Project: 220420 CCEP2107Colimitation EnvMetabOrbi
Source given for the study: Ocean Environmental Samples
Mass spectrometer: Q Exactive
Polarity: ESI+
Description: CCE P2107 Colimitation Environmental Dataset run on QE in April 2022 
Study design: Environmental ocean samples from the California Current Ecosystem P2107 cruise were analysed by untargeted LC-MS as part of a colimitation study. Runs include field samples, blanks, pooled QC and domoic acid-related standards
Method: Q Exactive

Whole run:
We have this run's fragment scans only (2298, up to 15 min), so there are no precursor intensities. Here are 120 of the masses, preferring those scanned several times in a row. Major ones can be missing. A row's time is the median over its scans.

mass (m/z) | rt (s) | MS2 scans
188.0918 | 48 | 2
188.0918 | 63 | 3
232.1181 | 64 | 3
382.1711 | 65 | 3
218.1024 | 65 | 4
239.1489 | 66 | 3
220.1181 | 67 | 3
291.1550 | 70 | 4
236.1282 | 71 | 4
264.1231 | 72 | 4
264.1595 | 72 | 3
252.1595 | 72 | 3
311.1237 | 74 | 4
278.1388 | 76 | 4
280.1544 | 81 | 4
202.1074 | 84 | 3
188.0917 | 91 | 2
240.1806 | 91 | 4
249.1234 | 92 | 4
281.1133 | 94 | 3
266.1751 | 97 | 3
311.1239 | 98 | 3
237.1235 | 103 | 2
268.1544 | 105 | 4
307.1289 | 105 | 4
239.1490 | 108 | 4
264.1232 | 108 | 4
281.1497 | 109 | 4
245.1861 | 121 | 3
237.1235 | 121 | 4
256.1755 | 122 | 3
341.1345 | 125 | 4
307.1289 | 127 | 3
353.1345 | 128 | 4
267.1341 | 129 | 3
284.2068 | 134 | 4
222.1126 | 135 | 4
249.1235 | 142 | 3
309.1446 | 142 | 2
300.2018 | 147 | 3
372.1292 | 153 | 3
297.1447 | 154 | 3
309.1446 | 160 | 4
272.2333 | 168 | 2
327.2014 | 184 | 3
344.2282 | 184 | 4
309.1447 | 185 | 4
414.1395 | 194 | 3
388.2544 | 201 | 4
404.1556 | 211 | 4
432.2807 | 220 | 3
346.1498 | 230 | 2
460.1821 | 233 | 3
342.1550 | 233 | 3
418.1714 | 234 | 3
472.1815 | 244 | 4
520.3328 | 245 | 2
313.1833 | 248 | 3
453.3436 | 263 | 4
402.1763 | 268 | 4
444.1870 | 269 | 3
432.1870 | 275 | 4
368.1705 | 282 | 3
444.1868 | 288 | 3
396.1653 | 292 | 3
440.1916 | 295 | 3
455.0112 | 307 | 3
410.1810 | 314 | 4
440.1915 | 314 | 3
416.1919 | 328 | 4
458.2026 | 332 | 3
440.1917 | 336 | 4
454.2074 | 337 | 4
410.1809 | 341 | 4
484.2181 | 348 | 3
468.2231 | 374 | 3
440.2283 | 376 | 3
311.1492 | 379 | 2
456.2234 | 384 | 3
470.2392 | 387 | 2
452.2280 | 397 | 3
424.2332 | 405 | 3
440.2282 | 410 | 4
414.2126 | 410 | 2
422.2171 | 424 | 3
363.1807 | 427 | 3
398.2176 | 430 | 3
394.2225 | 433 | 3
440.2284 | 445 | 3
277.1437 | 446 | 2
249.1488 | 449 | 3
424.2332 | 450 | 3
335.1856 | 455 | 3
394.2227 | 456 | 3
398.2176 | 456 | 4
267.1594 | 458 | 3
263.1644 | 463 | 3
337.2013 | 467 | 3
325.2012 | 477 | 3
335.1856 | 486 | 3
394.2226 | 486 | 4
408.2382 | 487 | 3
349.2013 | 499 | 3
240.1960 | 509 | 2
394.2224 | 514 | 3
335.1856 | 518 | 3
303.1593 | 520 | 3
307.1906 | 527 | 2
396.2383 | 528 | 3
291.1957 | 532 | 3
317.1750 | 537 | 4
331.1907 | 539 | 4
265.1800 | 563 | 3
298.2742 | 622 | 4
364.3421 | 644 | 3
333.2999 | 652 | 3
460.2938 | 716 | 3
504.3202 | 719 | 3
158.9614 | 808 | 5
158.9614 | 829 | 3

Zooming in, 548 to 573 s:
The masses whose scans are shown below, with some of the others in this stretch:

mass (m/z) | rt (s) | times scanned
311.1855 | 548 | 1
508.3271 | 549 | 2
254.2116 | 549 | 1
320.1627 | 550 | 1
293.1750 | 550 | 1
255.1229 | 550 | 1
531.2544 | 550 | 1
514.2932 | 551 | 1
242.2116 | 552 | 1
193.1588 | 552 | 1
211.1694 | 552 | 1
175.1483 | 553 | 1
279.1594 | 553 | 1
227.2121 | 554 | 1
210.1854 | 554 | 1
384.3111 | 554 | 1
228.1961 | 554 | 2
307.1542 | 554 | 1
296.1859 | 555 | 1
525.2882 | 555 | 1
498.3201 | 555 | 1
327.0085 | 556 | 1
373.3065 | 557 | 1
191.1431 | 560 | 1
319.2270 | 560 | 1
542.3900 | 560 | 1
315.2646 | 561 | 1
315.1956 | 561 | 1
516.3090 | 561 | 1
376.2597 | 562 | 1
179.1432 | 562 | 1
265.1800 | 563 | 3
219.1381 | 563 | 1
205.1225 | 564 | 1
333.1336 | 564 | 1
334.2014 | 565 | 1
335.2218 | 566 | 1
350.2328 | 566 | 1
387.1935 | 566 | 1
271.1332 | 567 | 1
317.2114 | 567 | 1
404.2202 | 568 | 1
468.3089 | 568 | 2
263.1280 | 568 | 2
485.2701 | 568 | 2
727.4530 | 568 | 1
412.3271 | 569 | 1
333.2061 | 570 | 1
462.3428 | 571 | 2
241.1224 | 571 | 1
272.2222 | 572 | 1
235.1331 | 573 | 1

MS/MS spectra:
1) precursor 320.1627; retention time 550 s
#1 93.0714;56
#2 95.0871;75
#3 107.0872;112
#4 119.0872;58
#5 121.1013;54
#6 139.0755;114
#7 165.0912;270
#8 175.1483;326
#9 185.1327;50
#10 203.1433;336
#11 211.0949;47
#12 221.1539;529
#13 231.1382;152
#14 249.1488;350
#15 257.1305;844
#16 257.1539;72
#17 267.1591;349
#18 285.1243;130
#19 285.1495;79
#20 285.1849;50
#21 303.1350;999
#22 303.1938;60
Composition C15H27ClNO4+; not identified further. (p = 0.99).
Peaks:
  m/z 139.0755 C8H11O2+
  m/z 165.0912 C10H13O2+
  m/z 175.1483 C13H19+
  m/z 185.1327 C14H17+
  m/z 203.1433 C14H19O+
  m/z 221.1539 C14H21O2+
  m/z 257.1305 C14H22ClO2+ (CH5NO2 lost)

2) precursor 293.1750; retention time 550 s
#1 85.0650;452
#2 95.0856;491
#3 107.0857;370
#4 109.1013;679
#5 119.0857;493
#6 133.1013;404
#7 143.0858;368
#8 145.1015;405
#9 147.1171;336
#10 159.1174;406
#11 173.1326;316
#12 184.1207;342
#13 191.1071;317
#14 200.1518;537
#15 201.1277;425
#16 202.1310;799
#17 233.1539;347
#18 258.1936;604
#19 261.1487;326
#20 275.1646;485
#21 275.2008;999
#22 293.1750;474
Composition C17H25O4+; not identified further. (p = 0.94).
Peaks:
  m/z 85.0650 C5H9O+
  m/z 95.0856 C7H11+
  m/z 107.0857 C8H11+
  m/z 109.1013 C8H13+
  m/z 119.0857 C9H11+
  m/z 143.0858 C11H11+
  m/z 145.1015 C11H13+
  m/z 147.1171 C11H15+
  m/z 159.1174 C12H15+
  m/z 173.1326 C13H17+
  m/z 191.1071 C12H15O2+
  m/z 201.1277 C14H17O+ (C3H8O3 lost)
  m/z 233.1539 C15H21O2+ (C2H4O2 lost)
  m/z 261.1487 C16H21O3+ (CH4O lost)
  m/z 275.1646 C17H23O3+ (H2O lost)
  m/z 293.1750 C17H25O4+ (precursor)

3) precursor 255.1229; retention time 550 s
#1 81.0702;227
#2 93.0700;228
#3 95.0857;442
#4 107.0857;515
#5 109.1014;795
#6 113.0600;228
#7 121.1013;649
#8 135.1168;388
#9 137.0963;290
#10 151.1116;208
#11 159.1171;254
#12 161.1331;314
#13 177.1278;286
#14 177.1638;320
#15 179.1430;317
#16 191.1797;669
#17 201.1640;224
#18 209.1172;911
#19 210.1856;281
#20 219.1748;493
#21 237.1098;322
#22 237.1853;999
C13H19O5+; most likely C13H18O5 as [M+H]+. No structure assigned. (p = 0.94).
Peaks:
  m/z 81.0702 C6H9+
  m/z 93.0700 C7H9+
  m/z 95.0857 C7H11+
  m/z 107.0857 C8H11+
  m/z 109.1014 C8H13+
  m/z 113.0600 C6H9O2+
  m/z 135.1168 C10H15+
  m/z 137.0963 C9H13O+
  m/z 151.1116 C10H15O+
  m/z 159.1171 C12H15+ (CH4O5 lost)
  m/z 177.1278 C12H17O+ (CH2O4 lost)
  m/z 209.1172 C12H17O3+ (CH2O2 lost)

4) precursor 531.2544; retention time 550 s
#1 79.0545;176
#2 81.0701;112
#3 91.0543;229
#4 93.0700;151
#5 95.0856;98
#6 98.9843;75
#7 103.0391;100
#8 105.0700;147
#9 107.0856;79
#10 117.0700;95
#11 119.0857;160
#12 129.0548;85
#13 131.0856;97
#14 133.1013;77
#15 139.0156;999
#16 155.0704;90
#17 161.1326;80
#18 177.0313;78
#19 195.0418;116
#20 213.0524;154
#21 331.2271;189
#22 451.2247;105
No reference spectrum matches. Candidate ion formulas, none certain: C26H44O7PS+ 0.10. Small ions: 161.1326 C12H17+, 155.0704 C8H11O3+, 131.0856 C10H11+, 129.0548 C6H9O3+, 119.0857 C9H11+, 117.0700 C9H9+, 107.0856 C8H11+, 105.0700 C8H9+, 103.0391 C4H7O3+, 95.0856 C7H11+, 93.0700 C7H9+, 91.0543 C7H7+, 81.0701 C6H9+, 79.0545 C6H7+. Commonly read as 91.0543 (benzyl or tropylium), though other structures fit.

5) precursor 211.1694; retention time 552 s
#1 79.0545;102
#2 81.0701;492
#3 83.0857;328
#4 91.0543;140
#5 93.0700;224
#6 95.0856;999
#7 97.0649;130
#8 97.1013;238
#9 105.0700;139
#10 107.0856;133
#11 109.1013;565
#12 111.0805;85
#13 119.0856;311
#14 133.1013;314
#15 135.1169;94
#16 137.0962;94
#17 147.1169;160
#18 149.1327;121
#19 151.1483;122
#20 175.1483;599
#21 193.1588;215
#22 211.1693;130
Likely the lipid FA 13:1;O (C13H24O3, [M+H-H2O]+). (p = 0.73).
Peaks:
  m/z 79.0545 C6H7+
  m/z 81.0701 C6H9+
  m/z 83.0857 C6H11+
  m/z 91.0543 C7H7+
  m/z 93.0700 C7H9+
  m/z 95.0856 C7H11+
  m/z 97.0649 C6H9O+
  m/z 97.1013 C7H13+
  m/z 105.0700 C8H9+
  m/z 107.0856 C8H11+
  m/z 109.1013 C8H13+
  m/z 111.0805 C7H11O+
  m/z 135.1169 C10H15+ (C3H8O2 lost)
  m/z 137.0962 C9H13O+ (C4H10O lost)
  m/z 147.1169 C11H15+
  m/z 149.1327 C11H17+ (C2H6O2 lost)
  m/z 151.1483 C11H19+ (C2H4O2 lost)
  m/z 175.1483 C13H19+ (2 H2O lost)
  m/z 193.1588 C13H21O+ (H2O lost)
  m/z 211.1693 C13H23O2+ (precursor)

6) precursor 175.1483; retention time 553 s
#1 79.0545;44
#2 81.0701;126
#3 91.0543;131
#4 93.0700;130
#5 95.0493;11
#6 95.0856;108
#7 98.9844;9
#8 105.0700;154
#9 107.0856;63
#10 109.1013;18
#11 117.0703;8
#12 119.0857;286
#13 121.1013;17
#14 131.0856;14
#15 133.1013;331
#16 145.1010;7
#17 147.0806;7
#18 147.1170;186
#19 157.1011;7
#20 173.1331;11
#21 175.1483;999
Composition C13H19+; not identified further. Possibly formed in the source. (p = 1.00).
Peaks:
  m/z 79.0545 C6H7+ (C7H12 lost)
  m/z 81.0701 C6H9+ (C7H10 lost)
  m/z 91.0543 C7H7+ (C6H12 lost)
  m/z 93.0700 C7H9+ (C6H10 lost)
  m/z 95.0856 C7H11+ (C6H8 lost)
  m/z 105.0700 C8H9+ (C5H10 lost)
  m/z 107.0856 C8H11+ (C5H8 lost)
  m/z 109.1013 C8H13+ (C5H6 lost)
  m/z 119.0857 C9H11+ (C4H8 lost)
  m/z 131.0856 C10H11+ (C3H8 lost)
  m/z 147.1170 C11H15+ (C2H4 lost)
  m/z 175.1483 C13H19+ (precursor)

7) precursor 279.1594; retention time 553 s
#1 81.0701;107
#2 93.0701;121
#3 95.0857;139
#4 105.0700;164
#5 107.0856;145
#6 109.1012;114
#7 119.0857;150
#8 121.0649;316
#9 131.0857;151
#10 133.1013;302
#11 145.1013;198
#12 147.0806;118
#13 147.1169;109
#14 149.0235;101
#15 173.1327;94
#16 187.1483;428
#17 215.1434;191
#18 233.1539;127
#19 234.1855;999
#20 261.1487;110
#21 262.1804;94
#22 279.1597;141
C16H23O4+; most likely C16H22O4 as [M+H]+. No structure assigned. (p = 0.96).
Peaks:
  m/z 81.0701 C6H9+
  m/z 93.0701 C7H9+
  m/z 95.0857 C7H11+
  m/z 105.0700 C8H9+
  m/z 107.0856 C8H11+
  m/z 109.1012 C8H13+
  m/z 119.0857 C9H11+
  m/z 121.0649 C8H9O+
  m/z 131.0857 C10H11+
  m/z 145.1013 C11H13+
  m/z 147.0806 C10H11O+
  m/z 147.1169 C11H15+
  m/z 149.0235 C8H5O3+
  m/z 173.1327 C13H17+
  m/z 187.1483 C14H19+ (C2H4O4 lost)
  m/z 215.1434 C15H19O+ (CH2O2 + H2O lost)
  m/z 233.1539 C15H21O2+ (CH2O2 lost)
  m/z 261.1487 C16H21O3+ (H2O lost)
  m/z 279.1597 C16H23O4+ (precursor)

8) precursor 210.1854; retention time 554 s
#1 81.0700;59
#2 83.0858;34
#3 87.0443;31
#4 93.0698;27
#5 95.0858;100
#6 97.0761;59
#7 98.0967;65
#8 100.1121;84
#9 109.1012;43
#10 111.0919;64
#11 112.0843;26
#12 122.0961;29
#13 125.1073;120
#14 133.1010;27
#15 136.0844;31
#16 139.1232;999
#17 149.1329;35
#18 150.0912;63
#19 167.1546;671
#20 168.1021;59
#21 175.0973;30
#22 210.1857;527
Ion formula probably C13H24NO+. Some main peaks are unassigned, so the spectrum may be mixed.

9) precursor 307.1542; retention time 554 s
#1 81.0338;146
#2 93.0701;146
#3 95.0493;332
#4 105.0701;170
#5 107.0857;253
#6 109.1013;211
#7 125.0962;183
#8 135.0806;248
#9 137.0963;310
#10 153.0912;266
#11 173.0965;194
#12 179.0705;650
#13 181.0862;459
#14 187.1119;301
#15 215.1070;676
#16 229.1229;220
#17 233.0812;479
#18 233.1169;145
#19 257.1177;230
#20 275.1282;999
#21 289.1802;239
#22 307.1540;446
C17H23O5+; most likely C17H22O5 as [M+H]+. No structure assigned. (p = 0.92).
Peaks:
  m/z 81.0338 C5H5O+
  m/z 93.0701 C7H9+
  m/z 95.0493 C6H7O+
  m/z 105.0701 C8H9+
  m/z 107.0857 C8H11+
  m/z 109.1013 C8H13+
  m/z 125.0962 C8H13O+
  m/z 135.0806 C9H11O+
  m/z 137.0963 C9H13O+
  m/z 153.0912 C9H13O2+
  m/z 173.0965 C12H13O+
  m/z 179.0705 C10H11O3+
  m/z 181.0862 C10H13O3+
  m/z 187.1119 C13H15O+
  m/z 215.1070 C14H15O2+ (C3H8O3 lost)
  m/z 229.1229 C15H17O2+ (C2H6O3 lost)
  m/z 233.0812 C13H13O4+ (C4H10O lost)
  m/z 233.1169 C14H17O3+ (C3H6O2 lost)
  m/z 257.1177 C16H17O3+
  m/z 275.1282 C16H19O4+ (CH4O lost)
  m/z 307.1540 C17H23O5+ (precursor)

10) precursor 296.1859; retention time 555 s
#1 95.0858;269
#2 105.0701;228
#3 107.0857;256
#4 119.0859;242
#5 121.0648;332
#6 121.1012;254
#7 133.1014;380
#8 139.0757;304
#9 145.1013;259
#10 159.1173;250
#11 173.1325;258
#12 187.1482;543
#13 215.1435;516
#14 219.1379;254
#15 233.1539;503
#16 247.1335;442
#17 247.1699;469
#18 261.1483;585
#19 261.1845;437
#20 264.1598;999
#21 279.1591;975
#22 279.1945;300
Comes out with scan 7, and together they fit one molecule, C16H22O4, as [M+H]+ there and [M+NH4]+ here. So this ion is probably C16H26NO4+.
Peaks:
  m/z 95.0858 C7H11+
  m/z 105.0701 C8H9+
  m/z 107.0857 C8H11+
  m/z 119.0859 C9H11+
  m/z 121.0648 C8H9O+
  m/z 139.0757 C8H11O2+
  m/z 145.1013 C11H13+
  m/z 159.1173 C12H15+
  m/z 173.1325 C13H17+
  m/z 187.1482 C14H19+
  m/z 215.1435 C15H19O+
  m/z 219.1379 C14H19O2+ (C2H7NO2 lost)
  m/z 233.1539 C15H21O2+ (CH5NO2 lost)
  m/z 247.1335 C15H19O3+
  m/z 261.1483 C16H21O3+ (H2O + NH3 lost)
  m/z 264.1598 C15H22NO3+ (CH4O lost)
  m/z 279.1591 C16H23O4+ (NH3 lost)

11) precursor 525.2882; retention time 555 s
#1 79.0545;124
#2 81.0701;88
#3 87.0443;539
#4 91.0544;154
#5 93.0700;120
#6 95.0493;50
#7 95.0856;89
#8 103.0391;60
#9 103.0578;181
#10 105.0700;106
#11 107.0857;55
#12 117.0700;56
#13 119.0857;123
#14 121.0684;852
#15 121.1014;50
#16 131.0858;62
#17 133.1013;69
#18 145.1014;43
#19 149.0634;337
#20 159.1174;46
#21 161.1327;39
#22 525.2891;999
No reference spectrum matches. Candidate ion formulas, none certain: C28H45O7S+ 0.85. The first would be C28H44O7S as [M+H]+. Under C28H45O7S+: peaks explained: 161.1327 C12H17+, 159.1174 C12H15+, 149.0634 C6H13O2S+, 145.1014 C11H13+, 131.0858 C10H11+, 121.0684 C5H13OS+, 119.0857 C9H11+, 117.0700 C9H9+, 107.0857 C8H11+, 105.0700 C8H9+, 103.0578 C5H11S+, 103.0391 C4H7O3+, 95.0856 C7H11+, 95.0493 C6H7O+, 93.0700 C7H9+, 91.0544 C7H7+, 87.0443 C4H7O2+, 81.0701 C6H9+, 79.0545 C6H7+.

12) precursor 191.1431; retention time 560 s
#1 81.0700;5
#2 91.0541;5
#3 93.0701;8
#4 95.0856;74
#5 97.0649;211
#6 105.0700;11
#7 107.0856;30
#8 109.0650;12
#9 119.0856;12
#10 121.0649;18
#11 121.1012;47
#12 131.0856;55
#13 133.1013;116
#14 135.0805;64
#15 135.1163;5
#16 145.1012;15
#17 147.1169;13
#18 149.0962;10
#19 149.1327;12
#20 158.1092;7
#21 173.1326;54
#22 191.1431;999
Composition C13H19O+; not identified further. (p = 1.00).
Peaks:
  m/z 95.0856 C7H11+ (C6H8O lost)
  m/z 97.0649 C6H9O+ (C7H10 lost)
  m/z 105.0700 C8H9+ (C5H10O lost)
  m/z 107.0856 C8H11+ (C5H8O lost)
  m/z 109.0650 C7H9O+ (C6H10 lost)
  m/z 119.0856 C9H11+ (C4H8O lost)
  m/z 121.0649 C8H9O+ (C5H10 lost)
  m/z 131.0856 C10H11+ (C3H8O lost)
  m/z 135.0805 C9H11O+ (C4H8 lost)
  m/z 145.1012 C11H13+ (C2H6O lost)
  m/z 147.1169 C11H15+ (C2H4O lost)
  m/z 149.0962 C10H13O+ (C3H6 lost)
  m/z 149.1327 C11H17+ (C2H2O lost)
  m/z 173.1326 C13H17+ (H2O lost)
  m/z 191.1431 C13H19O+ (precursor)

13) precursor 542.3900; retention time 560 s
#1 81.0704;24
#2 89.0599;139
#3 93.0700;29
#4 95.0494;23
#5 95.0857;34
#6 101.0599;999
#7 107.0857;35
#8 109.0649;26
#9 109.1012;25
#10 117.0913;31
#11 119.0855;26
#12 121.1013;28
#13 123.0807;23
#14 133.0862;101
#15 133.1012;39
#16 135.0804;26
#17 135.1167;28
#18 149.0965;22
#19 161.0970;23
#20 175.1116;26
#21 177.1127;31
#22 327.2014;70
Ion formula probably C26H56NO10+. (p = 0.64).
Peaks:
  m/z 89.0599 C4H9O2+
  m/z 101.0599 C5H9O2+
  m/z 327.2014 C14H31O8+

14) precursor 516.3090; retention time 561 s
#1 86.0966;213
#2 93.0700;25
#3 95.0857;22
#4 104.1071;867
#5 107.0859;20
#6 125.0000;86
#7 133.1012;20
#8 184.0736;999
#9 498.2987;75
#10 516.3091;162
[M+H]+ of LPC 18:4, C26H46NO7P (rule-based lipid annotation).
Peaks:
  m/z 86.0966 C5H12N+
  m/z 104.1071 C5H14NO+
  m/z 125.0000 C2H6O4P+
  m/z 184.0736 C5H15NO4P+
  m/z 498.2987 C26H45NO6P+ (H2O lost)
  m/z 516.3091 C26H47NO7P+ (precursor)

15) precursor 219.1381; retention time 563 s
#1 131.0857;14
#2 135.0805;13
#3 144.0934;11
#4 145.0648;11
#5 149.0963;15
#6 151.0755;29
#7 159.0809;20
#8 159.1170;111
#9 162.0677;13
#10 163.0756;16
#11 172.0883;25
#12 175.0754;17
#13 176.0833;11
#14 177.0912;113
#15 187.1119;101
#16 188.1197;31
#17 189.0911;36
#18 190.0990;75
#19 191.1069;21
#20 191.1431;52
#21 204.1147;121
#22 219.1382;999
Composition C14H19O2+; not identified further. (p = 1.00).
Peaks:
  m/z 131.0857 C10H11+ (C4H8O2 lost)
  m/z 135.0805 C9H11O+ (C5H8O lost)
  m/z 145.0648 C10H9O+ (C4H10O lost)
  m/z 149.0963 C10H13O+ (C4H6O lost)
  m/z 151.0755 C9H11O2+ (C5H8 lost)
  m/z 159.0809 C11H11O+ (C3H8O lost)
  m/z 159.1170 C12H15+ (C2H4O2 lost)
  m/z 162.0677 C10H10O2+•
  m/z 163.0756 C10H11O2+ (C4H8 lost)
  m/z 172.0883 C12H12O+•
  m/z 175.0754 C11H11O2+ (C3H8 lost)
  m/z 177.0912 C11H13O2+ (C3H6 lost)
  m/z 187.1119 C13H15O+ (CH4O lost)
  m/z 188.1197 C13H16O+•
  m/z 189.0911 C12H13O2+ (C2H6 lost)
  m/z 190.0990 C12H14O2+•
  m/z 191.1069 C12H15O2+ (C2H4 lost)
  m/z 191.1431 C13H19O+ (CO lost)
  m/z 204.1147 C13H16O2+•
  m/z 219.1382 C14H19O2+ (precursor)

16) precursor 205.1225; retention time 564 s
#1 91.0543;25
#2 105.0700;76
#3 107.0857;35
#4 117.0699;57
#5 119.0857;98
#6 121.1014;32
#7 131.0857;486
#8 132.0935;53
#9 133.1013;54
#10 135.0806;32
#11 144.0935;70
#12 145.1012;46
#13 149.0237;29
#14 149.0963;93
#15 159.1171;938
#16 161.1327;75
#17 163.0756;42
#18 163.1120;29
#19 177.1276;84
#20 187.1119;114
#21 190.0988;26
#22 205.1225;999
Composition C13H17O2+; not identified further. (p = 1.00).
Peaks:
  m/z 105.0700 C8H9+
  m/z 117.0699 C9H9+ (C4H8O2 lost)
  m/z 119.0857 C9H11+ (C4H6O2 lost)
  m/z 131.0857 C10H11+ (C3H6O2 lost)
  m/z 145.1012 C11H13+ (C2H4O2 lost)
  m/z 149.0963 C10H13O+ (C3H4O lost)
  m/z 159.1171 C12H15+ (CH2O2 lost)
  m/z 161.1327 C12H17+ (CO2 lost)
  m/z 163.0756 C10H11O2+ (C3H6 lost)
  m/z 177.1276 C12H17O+ (CO lost)
  m/z 187.1119 C13H15O+ (H2O lost)
  m/z 205.1225 C13H17O2+ (precursor)

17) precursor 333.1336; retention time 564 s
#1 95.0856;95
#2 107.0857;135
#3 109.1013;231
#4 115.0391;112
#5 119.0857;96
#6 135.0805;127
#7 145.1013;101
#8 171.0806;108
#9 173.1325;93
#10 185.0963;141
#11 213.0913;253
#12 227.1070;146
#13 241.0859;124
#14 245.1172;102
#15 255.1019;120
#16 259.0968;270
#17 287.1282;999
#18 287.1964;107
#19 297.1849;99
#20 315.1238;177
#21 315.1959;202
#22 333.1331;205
C18H21O6+; most likely C18H20O6 as [M+H]+. No structure assigned. (p = 0.85).
Peaks:
  m/z 95.0856 C7H11+
  m/z 107.0857 C8H11+
  m/z 109.1013 C8H13+
  m/z 115.0391 C5H7O3+
  m/z 119.0857 C9H11+
  m/z 135.0805 C9H11O+
  m/z 145.1013 C11H13+
  m/z 171.0806 C12H11O+
  m/z 173.1325 C13H17+
  m/z 185.0963 C13H13O+
  m/z 213.0913 C14H13O2+
  m/z 227.1070 C15H15O2+
  m/z 241.0859 C15H13O3+ (C3H8O3 lost)
  m/z 245.1172 C15H17O3+ (C3H4O3 lost)
  m/z 255.1019 C16H15O3+ (C2H6O3 lost)
  m/z 259.0968 C15H15O4+ (C3H6O2 lost)
  m/z 287.1282 C17H19O4+ (CH2O2 lost)
  m/z 315.1238 C18H19O5+ (H2O lost)
  m/z 333.1331 C18H21O6+ (precursor)

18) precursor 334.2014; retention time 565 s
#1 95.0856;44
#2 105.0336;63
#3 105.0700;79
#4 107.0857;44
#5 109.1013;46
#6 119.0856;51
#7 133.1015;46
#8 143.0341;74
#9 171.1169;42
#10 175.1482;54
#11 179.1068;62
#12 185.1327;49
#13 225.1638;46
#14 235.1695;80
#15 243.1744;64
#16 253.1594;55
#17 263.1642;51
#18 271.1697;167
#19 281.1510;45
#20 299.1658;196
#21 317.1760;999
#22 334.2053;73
C19H28NO4+; most likely C19H24O4 as [M+NH4]+. No structure assigned. (p = 0.98).
Peaks:
  m/z 95.0856 C7H11+
  m/z 105.0336 C7H5O+
  m/z 105.0700 C8H9+
  m/z 107.0857 C8H11+
  m/z 109.1013 C8H13+
  m/z 119.0856 C9H11+
  m/z 143.0341 C6H7O4+
  m/z 171.1169 C13H15+
  m/z 175.1482 C13H19+
  m/z 179.1068 C11H15O2+
  m/z 185.1327 C14H17+
  m/z 225.1638 C17H21+
  m/z 235.1695 C15H23O2+ (C4H5NO2 lost)
  m/z 243.1744 C17H23O+ (C2H5NO3 lost)
  m/z 253.1594 C18H21O+
  m/z 263.1642 C16H23O3+ (C3H5NO lost)
  m/z 271.1697 C18H23O2+ (CH5NO2 lost)
  m/z 317.1760 C19H25O4+ (NH3 lost)
  m/z 334.2053 C19H28NO4+ (precursor)

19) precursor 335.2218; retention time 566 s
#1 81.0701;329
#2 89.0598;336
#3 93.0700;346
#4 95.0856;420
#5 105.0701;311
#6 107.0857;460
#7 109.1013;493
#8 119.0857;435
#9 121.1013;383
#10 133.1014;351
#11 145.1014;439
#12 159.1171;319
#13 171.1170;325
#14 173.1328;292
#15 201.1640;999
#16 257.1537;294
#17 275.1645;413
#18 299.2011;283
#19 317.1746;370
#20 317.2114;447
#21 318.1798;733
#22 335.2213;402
C20H31O4+; most likely C20H30O4 as [M+H]+. No structure assigned. (p = 0.85).
Peaks:
  m/z 81.0701 C6H9+
  m/z 93.0700 C7H9+
  m/z 95.0856 C7H11+
  m/z 105.0701 C8H9+
  m/z 107.0857 C8H11+
  m/z 109.1013 C8H13+
  m/z 119.0857 C9H11+
  m/z 145.1014 C11H13+
  m/z 159.1171 C12H15+
  m/z 171.1170 C13H15+
  m/z 173.1328 C13H17+
  m/z 201.1640 C15H21+
  m/z 257.1537 C17H21O2+
  m/z 275.1645 C17H23O3+ (C3H8O lost)
  m/z 299.2011 C20H27O2+ (2 H2O lost)
  m/z 317.2114 C20H29O3+ (H2O lost)
  m/z 335.2213 C20H31O4+ (precursor)

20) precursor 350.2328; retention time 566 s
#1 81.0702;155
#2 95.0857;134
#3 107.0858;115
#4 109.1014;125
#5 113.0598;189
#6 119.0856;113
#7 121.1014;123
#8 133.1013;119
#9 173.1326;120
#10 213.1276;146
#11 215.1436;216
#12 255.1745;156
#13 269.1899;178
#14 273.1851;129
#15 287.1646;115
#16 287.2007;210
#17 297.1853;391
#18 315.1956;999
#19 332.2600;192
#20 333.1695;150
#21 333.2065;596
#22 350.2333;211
C20H32NO4+; most likely C20H28O4 as [M+NH4]+. No structure assigned. (p = 0.96).
Peaks:
  m/z 81.0702 C6H9+
  m/z 95.0857 C7H11+
  m/z 107.0858 C8H11+
  m/z 109.1014 C8H13+
  m/z 113.0598 C6H9O2+
  m/z 119.0856 C9H11+
  m/z 173.1326 C13H17+
  m/z 215.1436 C15H19O+
  m/z 255.1745 C18H23O+
  m/z 269.1899 C19H25O+
  m/z 273.1851 C18H25O2+ (C2H7NO2 lost)
  m/z 287.1646 C18H23O3+
  m/z 287.2007 C19H27O2+ (CH5NO2 lost)
  m/z 297.1853 C20H25O2+ (2 H2O + NH3 lost)
  m/z 315.1956 C20H27O3+ (H2O + NH3 lost)
  m/z 333.2065 C20H29O4+ (NH3 lost)
  m/z 350.2333 C20H32NO4+ (precursor)

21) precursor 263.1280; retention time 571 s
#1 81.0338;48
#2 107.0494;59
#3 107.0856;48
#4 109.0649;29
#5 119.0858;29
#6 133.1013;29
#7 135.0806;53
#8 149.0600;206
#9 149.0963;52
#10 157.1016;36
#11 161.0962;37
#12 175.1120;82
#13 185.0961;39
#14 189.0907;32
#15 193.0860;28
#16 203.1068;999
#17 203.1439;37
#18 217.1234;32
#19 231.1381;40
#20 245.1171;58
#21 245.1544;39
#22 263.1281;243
Composition C15H19O4+; not identified further. (p = 1.00).
Peaks:
  m/z 81.0338 C5H5O+
  m/z 107.0494 C7H7O+
  m/z 107.0856 C8H11+
  m/z 135.0806 C9H11O+
  m/z 149.0600 C9H9O2+
  m/z 149.0963 C10H13O+
  m/z 175.1120 C12H15O+ (C3H4O3 lost)
  m/z 203.1068 C13H15O2+ (C2H4O2 lost)
  m/z 245.1171 C15H17O3+ (H2O lost)
  m/z 263.1281 C15H19O4+ (precursor)

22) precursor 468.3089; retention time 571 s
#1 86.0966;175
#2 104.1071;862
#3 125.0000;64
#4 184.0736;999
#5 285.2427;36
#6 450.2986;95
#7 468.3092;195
LPC 14:0, C22H46NO7P, [M+H]+; lysophosphatidylcholine by its class-specific fragments.
Peaks:
  m/z 86.0966 C5H12N+
  m/z 104.1071 C5H14NO+
  m/z 125.0000 C2H6O4P+
  m/z 184.0736 C5H15NO4P+
  m/z 450.2986 C22H45NO6P+ (H2O lost)
  m/z 468.3092 C22H47NO7P+ (precursor)

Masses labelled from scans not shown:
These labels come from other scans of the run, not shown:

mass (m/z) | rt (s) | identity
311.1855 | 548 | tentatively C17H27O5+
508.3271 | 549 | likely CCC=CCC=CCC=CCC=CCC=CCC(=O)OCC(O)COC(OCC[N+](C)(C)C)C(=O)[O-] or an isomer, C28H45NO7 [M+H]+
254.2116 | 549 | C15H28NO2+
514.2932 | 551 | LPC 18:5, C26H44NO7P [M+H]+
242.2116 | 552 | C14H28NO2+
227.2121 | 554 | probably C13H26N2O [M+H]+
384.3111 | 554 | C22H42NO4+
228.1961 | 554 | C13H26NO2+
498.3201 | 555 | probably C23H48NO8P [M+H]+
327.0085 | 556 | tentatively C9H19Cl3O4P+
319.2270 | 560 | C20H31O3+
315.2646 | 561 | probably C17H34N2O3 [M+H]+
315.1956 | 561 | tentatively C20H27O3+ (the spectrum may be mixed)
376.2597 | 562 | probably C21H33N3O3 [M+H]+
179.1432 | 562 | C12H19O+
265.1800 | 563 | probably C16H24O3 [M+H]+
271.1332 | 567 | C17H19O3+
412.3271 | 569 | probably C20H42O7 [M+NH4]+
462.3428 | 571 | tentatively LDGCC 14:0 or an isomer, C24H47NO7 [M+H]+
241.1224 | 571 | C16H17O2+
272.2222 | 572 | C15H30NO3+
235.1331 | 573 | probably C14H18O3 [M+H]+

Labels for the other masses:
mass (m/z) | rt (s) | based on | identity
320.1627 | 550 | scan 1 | C15H27ClNO4+
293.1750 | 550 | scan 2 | C17H25O4+
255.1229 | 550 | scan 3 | probably C13H18O5 [M+H]+
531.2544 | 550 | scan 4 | unknown
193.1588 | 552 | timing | probably [M+H-2H2O]+ of the molecule that gives 211.1694 (likely FA 13:1;O)
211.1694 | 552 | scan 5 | likely FA 13:1;O, C13H24O3 [M+H-H2O]+
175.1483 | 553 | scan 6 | C13H19+
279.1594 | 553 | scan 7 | probably C16H22O4 [M+H]+
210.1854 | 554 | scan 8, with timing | probably [M+H-NH3]+ of the molecule that gives 227.2121 (C13H26N2O)
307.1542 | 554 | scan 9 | probably C17H22O5 [M+H]+
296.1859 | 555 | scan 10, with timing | probably [M+NH4]+ of the molecule that gives 279.1594 (C16H22O4)
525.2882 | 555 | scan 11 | unknown
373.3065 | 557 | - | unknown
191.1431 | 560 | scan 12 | C13H19O+
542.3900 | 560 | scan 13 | tentatively C26H56NO10+
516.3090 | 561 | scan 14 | LPC 18:4, C26H46NO7P [M+H]+
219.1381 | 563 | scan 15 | C14H19O2+
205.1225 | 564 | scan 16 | C13H17O2+
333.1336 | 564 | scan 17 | probably C18H20O6 [M+H]+
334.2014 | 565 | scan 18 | probably C19H24O4 [M+NH4]+
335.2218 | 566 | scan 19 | probably C20H30O4 [M+H]+
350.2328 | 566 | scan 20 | probably C20H28O4 [M+NH4]+
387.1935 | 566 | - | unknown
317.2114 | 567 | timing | probably [M+H-H2O]+ of the molecule that gives 335.2218 (C20H30O4)
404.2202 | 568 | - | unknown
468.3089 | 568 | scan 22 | LPC 14:0, C22H46NO7P [M+H]+
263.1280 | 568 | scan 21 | C15H19O4+
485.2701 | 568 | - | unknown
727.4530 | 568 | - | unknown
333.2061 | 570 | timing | probably [M+H]+ of the molecule that gives 350.2328 (C20H28O4)

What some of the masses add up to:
- At 552 s, 2 masses probably come from one molecule, likely FA 13:1;O (C13H24O3): 211.1694 [M+H-H2O]+ and 193.1588 [M+H-2H2O]+.
- At 553 s, 2 masses probably come from one molecule, C16H22O4: 279.1594 [M+H]+ and 296.1859 [M+NH4]+.
- At 554 s, 2 masses probably come from one molecule, C13H26N2O: 227.2121 [M+H]+ and 210.1854 [M+H-NH3]+.
- At 566 s, 2 masses probably come from one molecule, C20H30O4: 335.2218 [M+H]+ and 317.2114 [M+H-H2O]+.
- At 566 s, 2 masses probably come from one molecule, C20H28O4: 350.2328 [M+NH4]+ and 333.2061 [M+H]+.